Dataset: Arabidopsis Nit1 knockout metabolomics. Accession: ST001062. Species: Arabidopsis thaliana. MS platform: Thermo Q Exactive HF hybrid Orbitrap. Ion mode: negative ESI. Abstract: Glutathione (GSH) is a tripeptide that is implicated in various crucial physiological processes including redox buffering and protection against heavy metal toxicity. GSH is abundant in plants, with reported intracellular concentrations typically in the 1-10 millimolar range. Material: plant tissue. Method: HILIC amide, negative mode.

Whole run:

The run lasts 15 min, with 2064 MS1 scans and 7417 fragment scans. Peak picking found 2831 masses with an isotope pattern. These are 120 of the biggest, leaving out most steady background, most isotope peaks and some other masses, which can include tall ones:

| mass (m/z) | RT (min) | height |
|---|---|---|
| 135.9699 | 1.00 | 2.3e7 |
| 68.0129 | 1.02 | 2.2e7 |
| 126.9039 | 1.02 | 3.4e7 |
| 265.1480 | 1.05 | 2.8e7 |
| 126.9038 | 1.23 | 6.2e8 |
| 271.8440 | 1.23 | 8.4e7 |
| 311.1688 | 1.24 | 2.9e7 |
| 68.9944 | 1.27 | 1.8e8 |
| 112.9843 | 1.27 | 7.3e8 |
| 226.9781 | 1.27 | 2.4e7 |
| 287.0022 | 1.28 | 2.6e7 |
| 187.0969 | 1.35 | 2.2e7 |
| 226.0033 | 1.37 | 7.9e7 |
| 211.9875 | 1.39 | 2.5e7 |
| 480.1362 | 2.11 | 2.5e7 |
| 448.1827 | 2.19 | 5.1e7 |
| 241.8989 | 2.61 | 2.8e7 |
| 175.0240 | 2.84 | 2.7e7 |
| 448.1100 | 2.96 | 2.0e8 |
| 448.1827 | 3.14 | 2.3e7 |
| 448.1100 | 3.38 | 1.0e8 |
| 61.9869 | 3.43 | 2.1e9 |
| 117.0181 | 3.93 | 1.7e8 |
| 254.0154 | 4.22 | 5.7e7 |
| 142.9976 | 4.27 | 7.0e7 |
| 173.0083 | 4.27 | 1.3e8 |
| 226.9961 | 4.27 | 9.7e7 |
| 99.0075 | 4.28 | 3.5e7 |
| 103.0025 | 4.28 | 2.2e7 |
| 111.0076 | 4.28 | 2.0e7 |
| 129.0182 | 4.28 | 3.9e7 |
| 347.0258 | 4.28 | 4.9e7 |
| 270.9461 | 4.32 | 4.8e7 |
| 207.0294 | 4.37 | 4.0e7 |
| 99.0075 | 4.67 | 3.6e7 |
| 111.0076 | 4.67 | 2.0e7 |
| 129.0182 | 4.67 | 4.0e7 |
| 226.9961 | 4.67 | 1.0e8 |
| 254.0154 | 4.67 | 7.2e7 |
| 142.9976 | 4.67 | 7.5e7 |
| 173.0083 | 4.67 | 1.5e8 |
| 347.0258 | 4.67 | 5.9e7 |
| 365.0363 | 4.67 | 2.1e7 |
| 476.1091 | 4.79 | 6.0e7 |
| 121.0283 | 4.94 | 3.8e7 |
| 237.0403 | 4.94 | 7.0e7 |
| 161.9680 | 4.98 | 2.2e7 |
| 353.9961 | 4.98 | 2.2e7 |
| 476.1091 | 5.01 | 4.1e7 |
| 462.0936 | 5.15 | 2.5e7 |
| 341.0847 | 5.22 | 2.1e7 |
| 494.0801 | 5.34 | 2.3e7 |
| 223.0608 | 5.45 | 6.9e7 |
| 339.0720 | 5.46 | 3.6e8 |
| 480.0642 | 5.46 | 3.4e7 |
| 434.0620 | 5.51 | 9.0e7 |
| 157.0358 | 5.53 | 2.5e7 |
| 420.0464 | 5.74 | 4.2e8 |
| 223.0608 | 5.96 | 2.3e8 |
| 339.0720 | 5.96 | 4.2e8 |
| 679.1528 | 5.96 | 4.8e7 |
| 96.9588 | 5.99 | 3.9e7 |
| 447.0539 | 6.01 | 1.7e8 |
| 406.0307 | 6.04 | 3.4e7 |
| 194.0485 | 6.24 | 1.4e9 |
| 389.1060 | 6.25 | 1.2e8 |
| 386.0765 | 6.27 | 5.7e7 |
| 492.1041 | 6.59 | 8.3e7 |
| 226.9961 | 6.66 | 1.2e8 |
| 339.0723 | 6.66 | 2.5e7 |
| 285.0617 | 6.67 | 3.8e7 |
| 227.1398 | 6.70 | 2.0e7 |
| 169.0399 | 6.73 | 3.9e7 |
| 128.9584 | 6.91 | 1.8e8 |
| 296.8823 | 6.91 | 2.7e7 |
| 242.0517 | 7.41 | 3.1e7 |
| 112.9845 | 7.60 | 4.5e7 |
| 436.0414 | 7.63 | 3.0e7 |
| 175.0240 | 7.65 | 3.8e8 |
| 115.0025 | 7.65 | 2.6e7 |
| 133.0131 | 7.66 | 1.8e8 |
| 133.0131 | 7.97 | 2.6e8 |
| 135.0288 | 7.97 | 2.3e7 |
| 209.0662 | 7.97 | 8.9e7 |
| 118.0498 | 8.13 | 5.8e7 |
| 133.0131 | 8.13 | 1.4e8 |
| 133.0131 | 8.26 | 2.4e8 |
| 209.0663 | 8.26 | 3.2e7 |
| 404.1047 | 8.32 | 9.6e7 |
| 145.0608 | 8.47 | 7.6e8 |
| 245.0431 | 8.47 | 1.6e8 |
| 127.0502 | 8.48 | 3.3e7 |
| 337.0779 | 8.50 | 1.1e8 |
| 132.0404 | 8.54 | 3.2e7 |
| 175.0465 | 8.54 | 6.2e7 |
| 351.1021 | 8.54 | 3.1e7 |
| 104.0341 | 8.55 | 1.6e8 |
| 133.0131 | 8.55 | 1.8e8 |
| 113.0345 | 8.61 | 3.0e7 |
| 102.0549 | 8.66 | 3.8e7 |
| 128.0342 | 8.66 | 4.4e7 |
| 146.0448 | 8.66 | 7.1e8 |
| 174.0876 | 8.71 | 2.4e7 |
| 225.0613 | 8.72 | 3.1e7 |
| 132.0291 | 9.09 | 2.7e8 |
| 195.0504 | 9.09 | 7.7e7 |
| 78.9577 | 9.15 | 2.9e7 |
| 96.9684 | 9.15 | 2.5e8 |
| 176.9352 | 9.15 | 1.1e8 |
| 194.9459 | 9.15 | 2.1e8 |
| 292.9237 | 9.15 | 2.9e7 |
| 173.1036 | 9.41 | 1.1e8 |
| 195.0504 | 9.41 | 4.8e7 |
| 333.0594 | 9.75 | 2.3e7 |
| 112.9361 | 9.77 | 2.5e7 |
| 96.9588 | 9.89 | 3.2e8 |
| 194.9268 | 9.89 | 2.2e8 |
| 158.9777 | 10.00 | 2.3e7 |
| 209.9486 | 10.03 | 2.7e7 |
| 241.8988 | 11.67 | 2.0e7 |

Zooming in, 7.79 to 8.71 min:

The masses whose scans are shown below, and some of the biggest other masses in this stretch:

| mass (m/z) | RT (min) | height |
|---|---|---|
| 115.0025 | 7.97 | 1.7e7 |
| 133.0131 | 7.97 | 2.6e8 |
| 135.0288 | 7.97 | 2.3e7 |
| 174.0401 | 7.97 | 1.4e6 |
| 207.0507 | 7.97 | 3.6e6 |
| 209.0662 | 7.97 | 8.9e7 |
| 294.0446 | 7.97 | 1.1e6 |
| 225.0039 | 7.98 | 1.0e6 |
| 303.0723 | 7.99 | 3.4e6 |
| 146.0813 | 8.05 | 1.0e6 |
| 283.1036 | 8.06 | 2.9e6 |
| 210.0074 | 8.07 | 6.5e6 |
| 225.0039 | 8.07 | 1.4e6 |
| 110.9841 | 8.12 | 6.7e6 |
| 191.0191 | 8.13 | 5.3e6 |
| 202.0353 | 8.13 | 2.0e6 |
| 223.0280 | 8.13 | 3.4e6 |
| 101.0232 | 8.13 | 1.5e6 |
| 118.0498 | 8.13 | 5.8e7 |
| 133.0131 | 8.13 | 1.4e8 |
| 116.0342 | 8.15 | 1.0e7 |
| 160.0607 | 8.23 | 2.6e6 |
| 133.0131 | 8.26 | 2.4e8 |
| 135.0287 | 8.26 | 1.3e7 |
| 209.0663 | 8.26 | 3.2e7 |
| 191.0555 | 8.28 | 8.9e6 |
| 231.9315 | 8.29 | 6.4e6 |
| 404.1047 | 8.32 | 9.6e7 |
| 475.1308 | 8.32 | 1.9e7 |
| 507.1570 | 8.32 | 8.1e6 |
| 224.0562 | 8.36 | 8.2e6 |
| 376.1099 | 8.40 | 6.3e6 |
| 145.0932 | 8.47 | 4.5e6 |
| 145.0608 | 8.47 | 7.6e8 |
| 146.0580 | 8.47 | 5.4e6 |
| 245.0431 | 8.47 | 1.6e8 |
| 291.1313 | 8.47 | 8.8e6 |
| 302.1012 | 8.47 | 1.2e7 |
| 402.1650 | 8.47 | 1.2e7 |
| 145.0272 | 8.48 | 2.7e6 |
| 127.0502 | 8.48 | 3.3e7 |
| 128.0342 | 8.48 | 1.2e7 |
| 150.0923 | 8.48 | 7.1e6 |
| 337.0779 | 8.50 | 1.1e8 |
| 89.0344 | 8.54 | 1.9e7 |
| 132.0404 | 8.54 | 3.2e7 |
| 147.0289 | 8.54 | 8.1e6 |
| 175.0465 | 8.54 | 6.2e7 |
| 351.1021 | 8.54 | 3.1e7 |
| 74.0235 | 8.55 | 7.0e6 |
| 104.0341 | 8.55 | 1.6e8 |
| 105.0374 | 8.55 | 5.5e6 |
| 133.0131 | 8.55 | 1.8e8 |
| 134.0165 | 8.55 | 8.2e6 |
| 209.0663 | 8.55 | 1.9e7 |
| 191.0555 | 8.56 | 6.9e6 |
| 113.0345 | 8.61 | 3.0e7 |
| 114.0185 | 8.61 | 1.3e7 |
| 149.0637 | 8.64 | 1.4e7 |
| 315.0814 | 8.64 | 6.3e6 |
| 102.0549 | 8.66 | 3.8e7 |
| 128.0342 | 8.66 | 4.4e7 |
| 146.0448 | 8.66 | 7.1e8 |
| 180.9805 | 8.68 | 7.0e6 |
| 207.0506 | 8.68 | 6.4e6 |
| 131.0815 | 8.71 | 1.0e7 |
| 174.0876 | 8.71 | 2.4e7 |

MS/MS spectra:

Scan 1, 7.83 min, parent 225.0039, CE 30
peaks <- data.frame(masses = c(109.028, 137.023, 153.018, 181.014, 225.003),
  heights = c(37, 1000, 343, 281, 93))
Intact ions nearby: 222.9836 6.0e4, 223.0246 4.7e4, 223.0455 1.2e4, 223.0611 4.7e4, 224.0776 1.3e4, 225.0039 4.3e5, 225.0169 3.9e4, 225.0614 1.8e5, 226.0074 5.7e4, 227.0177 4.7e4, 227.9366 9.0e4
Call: Assigned product ions: 181.014 C8H5O5-, 153.018 C7H5O4-, 137.023 C7H5O3-. Likely formula C9H6O7 ([M-H]-, ion C9H5O7-).
Possible structures for C9H6O7 [M-H]- (probability):
O=C(O)c1cc(O)c(O)c(=O)cc1C(=O)O (in silico), p=9%
2,4-dihydroxy-5-oxalobenzoic acid, O=C(O)C(=O)c1cc(C(=O)O)c(O)cc1O, p=5%
5-hydroxybenzene-1,2,3-tricarboxylic acid, O=C(O)c1cc(O)cc(C(=O)O)c1C(=O)O, p=3%
none of these, p=83%

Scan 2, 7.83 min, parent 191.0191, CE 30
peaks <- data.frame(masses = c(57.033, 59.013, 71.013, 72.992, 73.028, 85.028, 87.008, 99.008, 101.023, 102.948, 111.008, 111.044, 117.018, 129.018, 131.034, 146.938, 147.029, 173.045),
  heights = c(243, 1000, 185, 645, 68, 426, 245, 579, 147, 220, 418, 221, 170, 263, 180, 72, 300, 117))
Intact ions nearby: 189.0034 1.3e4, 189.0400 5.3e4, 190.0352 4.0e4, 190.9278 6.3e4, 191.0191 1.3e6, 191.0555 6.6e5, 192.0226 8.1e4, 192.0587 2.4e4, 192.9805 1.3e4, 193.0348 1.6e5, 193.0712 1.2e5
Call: Peaks explained: 99.008 C4H3O3-, 72.992 C2HO3-, 59.013 C2H3O2-. Ion formula probably C6H7O7-.
Possible structures for C6H8O7 [M-H]- (probability):
O=CC(O)C(O)C(=O)C(O)C(=O)O (in silico), p=13%
Glucaro-1,4-lactone, O=C1OC(C(O)C(=O)O)C(O)C1O, p=3%
galactaro-1,5-lactone, O=C1OC(C(=O)O)C(O)C(O)C1O, p=3%
none of these, p=81%

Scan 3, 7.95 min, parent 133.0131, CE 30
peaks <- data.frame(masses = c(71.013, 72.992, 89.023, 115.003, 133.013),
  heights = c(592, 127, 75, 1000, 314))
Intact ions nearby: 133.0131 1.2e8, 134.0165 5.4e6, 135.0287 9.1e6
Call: Fragments: 115.003 C4H3O4-, 71.013 C3H3O2-. Ion formula C4H5O5-; adduct and structure open.

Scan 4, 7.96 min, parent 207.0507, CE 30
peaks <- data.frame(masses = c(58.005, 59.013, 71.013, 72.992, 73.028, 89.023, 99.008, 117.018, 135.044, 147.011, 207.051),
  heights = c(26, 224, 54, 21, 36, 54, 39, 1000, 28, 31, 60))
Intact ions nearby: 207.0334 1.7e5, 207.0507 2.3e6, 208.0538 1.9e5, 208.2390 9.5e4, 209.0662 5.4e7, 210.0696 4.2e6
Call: Assigned product ions: 117.018 C4H5O4-, 89.023 C3H5O3-, 71.013 C3H3O2-, 59.013 C2H3O2-. Ion formula C7H11O7-; adduct and structure open.

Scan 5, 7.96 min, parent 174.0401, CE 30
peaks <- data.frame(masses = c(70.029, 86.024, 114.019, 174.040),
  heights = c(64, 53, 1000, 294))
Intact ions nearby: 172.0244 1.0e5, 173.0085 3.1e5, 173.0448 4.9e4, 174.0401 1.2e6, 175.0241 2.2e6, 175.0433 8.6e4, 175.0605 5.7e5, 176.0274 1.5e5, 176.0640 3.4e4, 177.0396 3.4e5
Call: Fragment formulas: 114.019 C4H4NO3-, 86.024 C3H4NO2-, 70.029 C3H4NO-. Ion formula C6H8NO5-; adduct and structure open.

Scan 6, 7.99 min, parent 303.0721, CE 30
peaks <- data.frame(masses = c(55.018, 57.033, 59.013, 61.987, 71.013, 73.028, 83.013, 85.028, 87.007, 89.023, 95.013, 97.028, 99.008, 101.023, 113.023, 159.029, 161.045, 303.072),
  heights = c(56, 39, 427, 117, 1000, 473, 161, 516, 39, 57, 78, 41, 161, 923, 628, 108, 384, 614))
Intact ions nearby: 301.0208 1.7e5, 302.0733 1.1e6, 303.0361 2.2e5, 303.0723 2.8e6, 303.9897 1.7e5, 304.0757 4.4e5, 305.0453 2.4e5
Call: Peaks explained: 101.023 C4H5O3-, 71.013 C3H3O2-. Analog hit: Phenylacetic acid + 2O, O-Hex | O=C(O)Cc1cc(O)ccc1OC1OC(CO)C(O)C(O)C1O | [M-H]- | delta -26.0157 | -C2H2. (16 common, 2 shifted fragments) Ion C12H15O9-, neutral C12H16O9. The scaffold is a hypothesis.

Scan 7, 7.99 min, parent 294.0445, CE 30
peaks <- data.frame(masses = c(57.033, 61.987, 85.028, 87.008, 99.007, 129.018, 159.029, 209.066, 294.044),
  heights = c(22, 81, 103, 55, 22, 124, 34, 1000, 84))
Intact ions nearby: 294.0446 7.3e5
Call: Peaks explained: 129.018 C5H5O4-, 87.008 C3H3O3-, 85.028 C4H5O2-. C13H12NO5S- fits the precursor's mass; [M-H]- of C13H13NO5S. Structure not assigned.

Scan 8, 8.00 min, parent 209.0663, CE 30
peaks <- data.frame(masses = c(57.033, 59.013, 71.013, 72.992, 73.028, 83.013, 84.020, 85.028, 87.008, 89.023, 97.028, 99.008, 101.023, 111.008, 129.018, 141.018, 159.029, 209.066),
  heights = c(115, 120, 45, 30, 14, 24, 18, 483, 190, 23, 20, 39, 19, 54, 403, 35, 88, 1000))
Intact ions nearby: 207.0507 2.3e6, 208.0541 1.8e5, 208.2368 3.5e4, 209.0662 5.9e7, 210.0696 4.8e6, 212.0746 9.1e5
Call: Likely formula C7H14O7 ([M-H]-, ion C7H13O7-).
Possible structures for C7H14O7 [M-H]- (probability):
2,4,5,6-tetrahydroxy-3-methoxyhexanoic acid, COC(C(O)C(=O)O)C(O)C(O)CO (in silico), p=12%
COC(CO)C(O)C(O)C(O)C(=O)O (in silico), p=3%
none of these, p=85%

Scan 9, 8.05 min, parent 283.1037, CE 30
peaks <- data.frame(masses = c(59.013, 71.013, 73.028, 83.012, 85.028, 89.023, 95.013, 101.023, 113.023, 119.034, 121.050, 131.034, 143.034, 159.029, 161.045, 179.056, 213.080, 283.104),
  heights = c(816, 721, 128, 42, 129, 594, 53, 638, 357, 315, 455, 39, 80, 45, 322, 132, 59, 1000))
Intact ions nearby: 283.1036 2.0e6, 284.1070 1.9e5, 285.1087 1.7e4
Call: Assigned ions: 101.023 C4H5O3-, 71.013 C3H3O2-, 59.013 C2H3O2-. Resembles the [M-H]- spectrum of Trehalose (OCC1OC(OC2OC(CO)C(O)C(O)C2O)C(O)C(O)C1O, m/z 341.1089); the precursor differs by -C2H2O2. 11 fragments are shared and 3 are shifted. Formula C10H20O9, [M-H]-.

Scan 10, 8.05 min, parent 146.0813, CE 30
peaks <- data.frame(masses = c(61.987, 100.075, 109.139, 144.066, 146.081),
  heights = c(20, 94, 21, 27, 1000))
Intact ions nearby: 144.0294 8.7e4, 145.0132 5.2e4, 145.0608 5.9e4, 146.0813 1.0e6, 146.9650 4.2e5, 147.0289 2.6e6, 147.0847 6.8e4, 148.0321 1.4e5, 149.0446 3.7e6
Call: Ion formula C6H12NO3-; adduct and structure open.

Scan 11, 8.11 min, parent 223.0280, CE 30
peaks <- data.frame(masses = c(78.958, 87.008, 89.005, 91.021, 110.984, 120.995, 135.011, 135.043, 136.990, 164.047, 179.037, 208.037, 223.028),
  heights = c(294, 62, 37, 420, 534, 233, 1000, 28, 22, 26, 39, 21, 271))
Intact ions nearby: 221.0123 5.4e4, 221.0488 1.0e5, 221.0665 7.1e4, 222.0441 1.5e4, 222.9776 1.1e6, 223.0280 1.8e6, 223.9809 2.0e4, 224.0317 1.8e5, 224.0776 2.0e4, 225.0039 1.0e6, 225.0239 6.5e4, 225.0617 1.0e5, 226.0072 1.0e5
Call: Fragment formulas: 135.011 C4H7O3S-, 120.995 C3H5O3S-, 91.021 C3H7OS-. Likely formula C7H12O6S ([M-H]-, ion C7H11O6S-).
Possible structures for C7H12O6S [M-H]- (probability):
O=C(O)C(O)CCSCC(O)C(=O)O (in silico), p=16%
CC(O)(CSCC(O)C(=O)O)C(=O)O (in silico), p=3%
none of these, p=81%

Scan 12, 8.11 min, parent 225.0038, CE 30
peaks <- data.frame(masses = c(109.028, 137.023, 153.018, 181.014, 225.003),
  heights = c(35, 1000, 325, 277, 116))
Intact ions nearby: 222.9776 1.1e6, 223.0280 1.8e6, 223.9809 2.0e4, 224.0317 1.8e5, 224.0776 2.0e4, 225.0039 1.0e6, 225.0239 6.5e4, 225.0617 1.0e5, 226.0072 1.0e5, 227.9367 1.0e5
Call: Ion formula C9H5O7-; adduct and structure open.

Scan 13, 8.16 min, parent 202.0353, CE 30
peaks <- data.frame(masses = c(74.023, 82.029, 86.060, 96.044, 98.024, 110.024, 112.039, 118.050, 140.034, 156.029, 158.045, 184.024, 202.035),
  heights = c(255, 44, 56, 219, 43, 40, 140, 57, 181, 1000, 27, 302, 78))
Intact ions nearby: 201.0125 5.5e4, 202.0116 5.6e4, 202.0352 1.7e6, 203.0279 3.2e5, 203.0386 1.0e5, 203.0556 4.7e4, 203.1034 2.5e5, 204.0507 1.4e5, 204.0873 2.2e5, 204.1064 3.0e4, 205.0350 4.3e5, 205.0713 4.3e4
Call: Fragments: 184.024 C7H6NO5-, 156.029 C6H6NO4-, 74.023 C2H4NO2-. Ion formula C7H8NO6-; adduct and structure open. Likely class: Carboxylic acids and derivatives.

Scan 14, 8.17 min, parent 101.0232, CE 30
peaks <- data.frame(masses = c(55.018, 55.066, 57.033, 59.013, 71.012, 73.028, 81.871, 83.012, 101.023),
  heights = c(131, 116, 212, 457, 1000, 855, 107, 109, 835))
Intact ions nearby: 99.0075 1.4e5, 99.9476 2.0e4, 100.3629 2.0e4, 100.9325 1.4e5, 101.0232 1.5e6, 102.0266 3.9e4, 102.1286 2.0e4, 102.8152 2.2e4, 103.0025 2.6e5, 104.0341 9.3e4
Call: Fragments: 83.012 C4H3O2-, 73.028 C3H5O2-, 71.012 C3H3O2-, 59.013 C2H3O2-, 57.033 C3H5O-, 55.018 C3H3O-. Ion formula C4H5O3-; adduct and structure open.

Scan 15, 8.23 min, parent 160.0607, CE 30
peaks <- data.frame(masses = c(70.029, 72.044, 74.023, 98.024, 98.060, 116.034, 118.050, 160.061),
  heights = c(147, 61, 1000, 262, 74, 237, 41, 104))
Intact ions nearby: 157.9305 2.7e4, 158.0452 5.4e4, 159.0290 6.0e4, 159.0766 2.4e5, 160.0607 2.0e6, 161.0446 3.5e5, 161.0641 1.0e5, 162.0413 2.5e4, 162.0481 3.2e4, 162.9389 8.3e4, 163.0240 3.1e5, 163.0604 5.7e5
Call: Peaks explained: 116.034 C4H6NO3-, 98.024 C4H4NO2-, 74.023 C2H4NO2-. Level 2: C6H11NO4 | [M-H]- | CC(O)=NC(C(=O)O)C(C)O

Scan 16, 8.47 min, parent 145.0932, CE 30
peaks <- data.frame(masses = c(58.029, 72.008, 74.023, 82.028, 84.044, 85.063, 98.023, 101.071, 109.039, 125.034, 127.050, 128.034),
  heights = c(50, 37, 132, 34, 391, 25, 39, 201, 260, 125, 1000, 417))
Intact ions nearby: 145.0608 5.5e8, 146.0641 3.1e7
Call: No confident match or formula. The spectrum may be mixed.

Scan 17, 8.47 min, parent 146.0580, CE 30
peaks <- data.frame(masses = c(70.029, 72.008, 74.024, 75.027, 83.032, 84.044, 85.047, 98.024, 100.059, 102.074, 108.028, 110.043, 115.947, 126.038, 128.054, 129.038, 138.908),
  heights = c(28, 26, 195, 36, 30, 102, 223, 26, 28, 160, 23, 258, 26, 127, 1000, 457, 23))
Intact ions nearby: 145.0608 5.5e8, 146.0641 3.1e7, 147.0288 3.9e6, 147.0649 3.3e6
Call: Small ions: 84.044 C4H6NO-. The spectrum may be mixed.

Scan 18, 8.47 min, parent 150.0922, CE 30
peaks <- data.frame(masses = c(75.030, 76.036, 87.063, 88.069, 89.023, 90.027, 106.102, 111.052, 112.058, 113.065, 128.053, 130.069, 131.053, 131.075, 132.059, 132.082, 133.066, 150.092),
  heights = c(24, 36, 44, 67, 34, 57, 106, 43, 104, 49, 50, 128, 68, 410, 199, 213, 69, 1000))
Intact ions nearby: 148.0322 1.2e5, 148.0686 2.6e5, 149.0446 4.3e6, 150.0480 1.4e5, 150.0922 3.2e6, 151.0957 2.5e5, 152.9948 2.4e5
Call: Neutral losses: CO2 to 106.102. Small ions: 132.082 C9H10N-.

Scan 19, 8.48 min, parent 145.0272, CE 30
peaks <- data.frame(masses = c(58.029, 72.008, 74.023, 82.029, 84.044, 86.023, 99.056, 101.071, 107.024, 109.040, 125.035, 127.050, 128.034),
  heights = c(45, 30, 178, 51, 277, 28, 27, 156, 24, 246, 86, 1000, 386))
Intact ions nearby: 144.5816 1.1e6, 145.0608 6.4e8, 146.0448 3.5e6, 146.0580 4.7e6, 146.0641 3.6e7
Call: Small ions: 84.044 C4H6NO-. The spectrum may be mixed.

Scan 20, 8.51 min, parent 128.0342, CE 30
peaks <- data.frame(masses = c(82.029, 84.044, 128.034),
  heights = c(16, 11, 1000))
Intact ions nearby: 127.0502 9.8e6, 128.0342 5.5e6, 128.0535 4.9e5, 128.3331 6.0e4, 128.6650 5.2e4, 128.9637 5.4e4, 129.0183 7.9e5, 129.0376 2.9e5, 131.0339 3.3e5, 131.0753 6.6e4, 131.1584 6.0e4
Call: Neutral losses: CO2 to 84.044, CH2O2 to 82.029. Fragment formulas: 84.044 C4H6NO-, 82.029 C4H4NO-. Ion formula C5H6NO3-; adduct and structure open.

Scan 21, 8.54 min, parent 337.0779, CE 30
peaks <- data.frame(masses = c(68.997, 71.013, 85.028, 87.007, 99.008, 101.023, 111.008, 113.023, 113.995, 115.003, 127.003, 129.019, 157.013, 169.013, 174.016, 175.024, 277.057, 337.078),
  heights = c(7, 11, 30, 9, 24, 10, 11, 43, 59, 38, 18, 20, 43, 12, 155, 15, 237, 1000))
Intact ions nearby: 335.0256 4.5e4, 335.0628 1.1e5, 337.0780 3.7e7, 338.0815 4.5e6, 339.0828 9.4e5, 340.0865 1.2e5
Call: Neutral losses: C6H12O6 to 157.013. Small ions: 127.003 C5H3O4-, 115.003 C4H3O4-, 113.023 C5H5O3-, 99.008 C4H3O3-. Commonly read as 113.023 (hexuronic acid or hexose fragment), though other structures fit. Ranked ion formulas (unconfirmed): C13H13N4O7- 0.15.

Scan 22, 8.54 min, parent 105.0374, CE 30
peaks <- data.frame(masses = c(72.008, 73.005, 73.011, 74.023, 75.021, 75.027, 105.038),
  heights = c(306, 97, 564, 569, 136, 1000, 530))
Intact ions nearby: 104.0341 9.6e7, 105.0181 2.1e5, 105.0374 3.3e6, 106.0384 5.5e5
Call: Neutral losses: CH2O to 75.027, CH4O to 73.011.

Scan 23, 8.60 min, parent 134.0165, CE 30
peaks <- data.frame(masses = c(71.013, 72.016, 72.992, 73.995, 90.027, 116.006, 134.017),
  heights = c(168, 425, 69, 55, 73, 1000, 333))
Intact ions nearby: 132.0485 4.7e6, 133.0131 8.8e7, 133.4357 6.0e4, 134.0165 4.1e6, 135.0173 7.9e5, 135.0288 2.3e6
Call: Neutral losses: H2O to 116.006.

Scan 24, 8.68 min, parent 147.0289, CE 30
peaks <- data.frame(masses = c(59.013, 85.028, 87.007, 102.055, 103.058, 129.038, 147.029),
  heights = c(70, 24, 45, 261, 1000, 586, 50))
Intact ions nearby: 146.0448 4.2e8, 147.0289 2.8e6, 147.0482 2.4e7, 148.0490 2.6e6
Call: Ion formula C5H7O5-; adduct and structure open. Much of the strong signal is not assigned to this ion. The spectrum may be mixed.

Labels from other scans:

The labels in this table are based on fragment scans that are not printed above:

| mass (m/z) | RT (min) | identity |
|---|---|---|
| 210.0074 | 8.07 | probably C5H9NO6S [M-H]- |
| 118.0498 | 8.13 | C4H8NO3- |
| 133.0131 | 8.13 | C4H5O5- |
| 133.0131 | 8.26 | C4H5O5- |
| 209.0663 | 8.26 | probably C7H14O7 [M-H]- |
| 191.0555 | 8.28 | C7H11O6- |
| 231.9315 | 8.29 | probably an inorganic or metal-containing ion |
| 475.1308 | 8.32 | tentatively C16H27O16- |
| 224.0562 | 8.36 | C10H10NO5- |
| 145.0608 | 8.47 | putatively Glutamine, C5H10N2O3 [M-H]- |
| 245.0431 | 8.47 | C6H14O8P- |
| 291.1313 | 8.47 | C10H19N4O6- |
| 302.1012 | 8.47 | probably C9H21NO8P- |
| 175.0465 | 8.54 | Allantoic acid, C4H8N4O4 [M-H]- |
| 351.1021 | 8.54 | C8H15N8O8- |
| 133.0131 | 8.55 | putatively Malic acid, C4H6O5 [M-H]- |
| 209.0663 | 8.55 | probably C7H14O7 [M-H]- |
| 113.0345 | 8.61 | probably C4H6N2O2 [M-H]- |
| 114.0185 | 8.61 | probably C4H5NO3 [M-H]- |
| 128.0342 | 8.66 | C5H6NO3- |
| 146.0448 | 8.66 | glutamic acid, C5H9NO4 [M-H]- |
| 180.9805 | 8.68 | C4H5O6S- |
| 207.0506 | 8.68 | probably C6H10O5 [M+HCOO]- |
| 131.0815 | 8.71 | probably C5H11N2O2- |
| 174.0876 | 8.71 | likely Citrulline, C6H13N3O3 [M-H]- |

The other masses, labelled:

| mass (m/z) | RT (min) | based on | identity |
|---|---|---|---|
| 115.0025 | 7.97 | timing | probably an in-source fragment of the molecule that gives 133.0131 (C4H5O5-) |
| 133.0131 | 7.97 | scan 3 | C4H5O5- |
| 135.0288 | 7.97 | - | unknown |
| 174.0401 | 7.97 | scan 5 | C6H8NO5- |
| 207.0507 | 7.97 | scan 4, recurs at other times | C7H11O7- (perhaps background, or a peak's tail) |
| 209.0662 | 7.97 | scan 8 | probably C7H14O7 [M-H]- |
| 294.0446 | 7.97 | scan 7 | probably C13H13NO5S [M-H]- |
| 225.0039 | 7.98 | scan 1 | probably C9H6O7 [M-H]- |
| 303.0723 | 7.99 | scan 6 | probably C12H16O9 [M-H]- |
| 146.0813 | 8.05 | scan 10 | C6H12NO3- |
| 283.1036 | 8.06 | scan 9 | probably C10H20O9 [M-H]- |
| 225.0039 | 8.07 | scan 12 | C9H5O7- |
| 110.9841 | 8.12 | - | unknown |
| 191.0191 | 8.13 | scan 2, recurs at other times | tentatively C6H7O7- (perhaps background, or a peak's tail) |
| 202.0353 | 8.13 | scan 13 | C7H8NO6- |
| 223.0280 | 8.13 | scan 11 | probably C7H12O6S [M-H]- |
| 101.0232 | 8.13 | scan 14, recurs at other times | C4H5O3- (perhaps background, or a peak's tail) |
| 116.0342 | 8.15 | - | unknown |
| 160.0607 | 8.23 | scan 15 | putatively CC(O)=NC(C(=O)O)C(C)O, C6H11NO4 [M-H]- |
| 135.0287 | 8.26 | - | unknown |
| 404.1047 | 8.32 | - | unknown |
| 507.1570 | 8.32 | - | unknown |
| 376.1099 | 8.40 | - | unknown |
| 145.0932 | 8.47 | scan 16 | unknown |
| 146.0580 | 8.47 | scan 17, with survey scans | probably an isotope peak of 145.0608 |
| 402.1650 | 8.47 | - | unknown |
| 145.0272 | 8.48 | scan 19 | unknown |
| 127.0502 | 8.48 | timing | probably [M-H-H2O]- of the molecule that gives 145.0608 (putatively Glutamine) |
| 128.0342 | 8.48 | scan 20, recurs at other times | C5H6NO3- (perhaps background, or a peak's tail) |
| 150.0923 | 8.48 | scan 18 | unknown |
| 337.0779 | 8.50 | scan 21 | unknown |
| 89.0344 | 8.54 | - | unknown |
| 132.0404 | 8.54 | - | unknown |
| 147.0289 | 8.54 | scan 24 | probably C5H7O5- (the spectrum may be mixed) |
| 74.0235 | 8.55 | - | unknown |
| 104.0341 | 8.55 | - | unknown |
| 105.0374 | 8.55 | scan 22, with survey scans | probably an isotope peak of 104.0341 |
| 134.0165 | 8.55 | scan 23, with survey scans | probably an isotope peak of 133.0131 |
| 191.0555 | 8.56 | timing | probably [M-H-H2O]- of the molecule that gives 209.0663 (C7H14O7) |
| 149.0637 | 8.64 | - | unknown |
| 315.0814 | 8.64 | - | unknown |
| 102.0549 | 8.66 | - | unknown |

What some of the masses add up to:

- At 8.47 min, 2 masses probably come from one molecule, putatively Glutamine (C5H10N2O3): 145.0608 [M-H]- and 127.0502 [M-H-H2O]-.
- At 8.55 min, 2 masses probably come from one molecule, C7H14O7: 209.0663 [M-H]- and 191.0555 [M-H-H2O]-.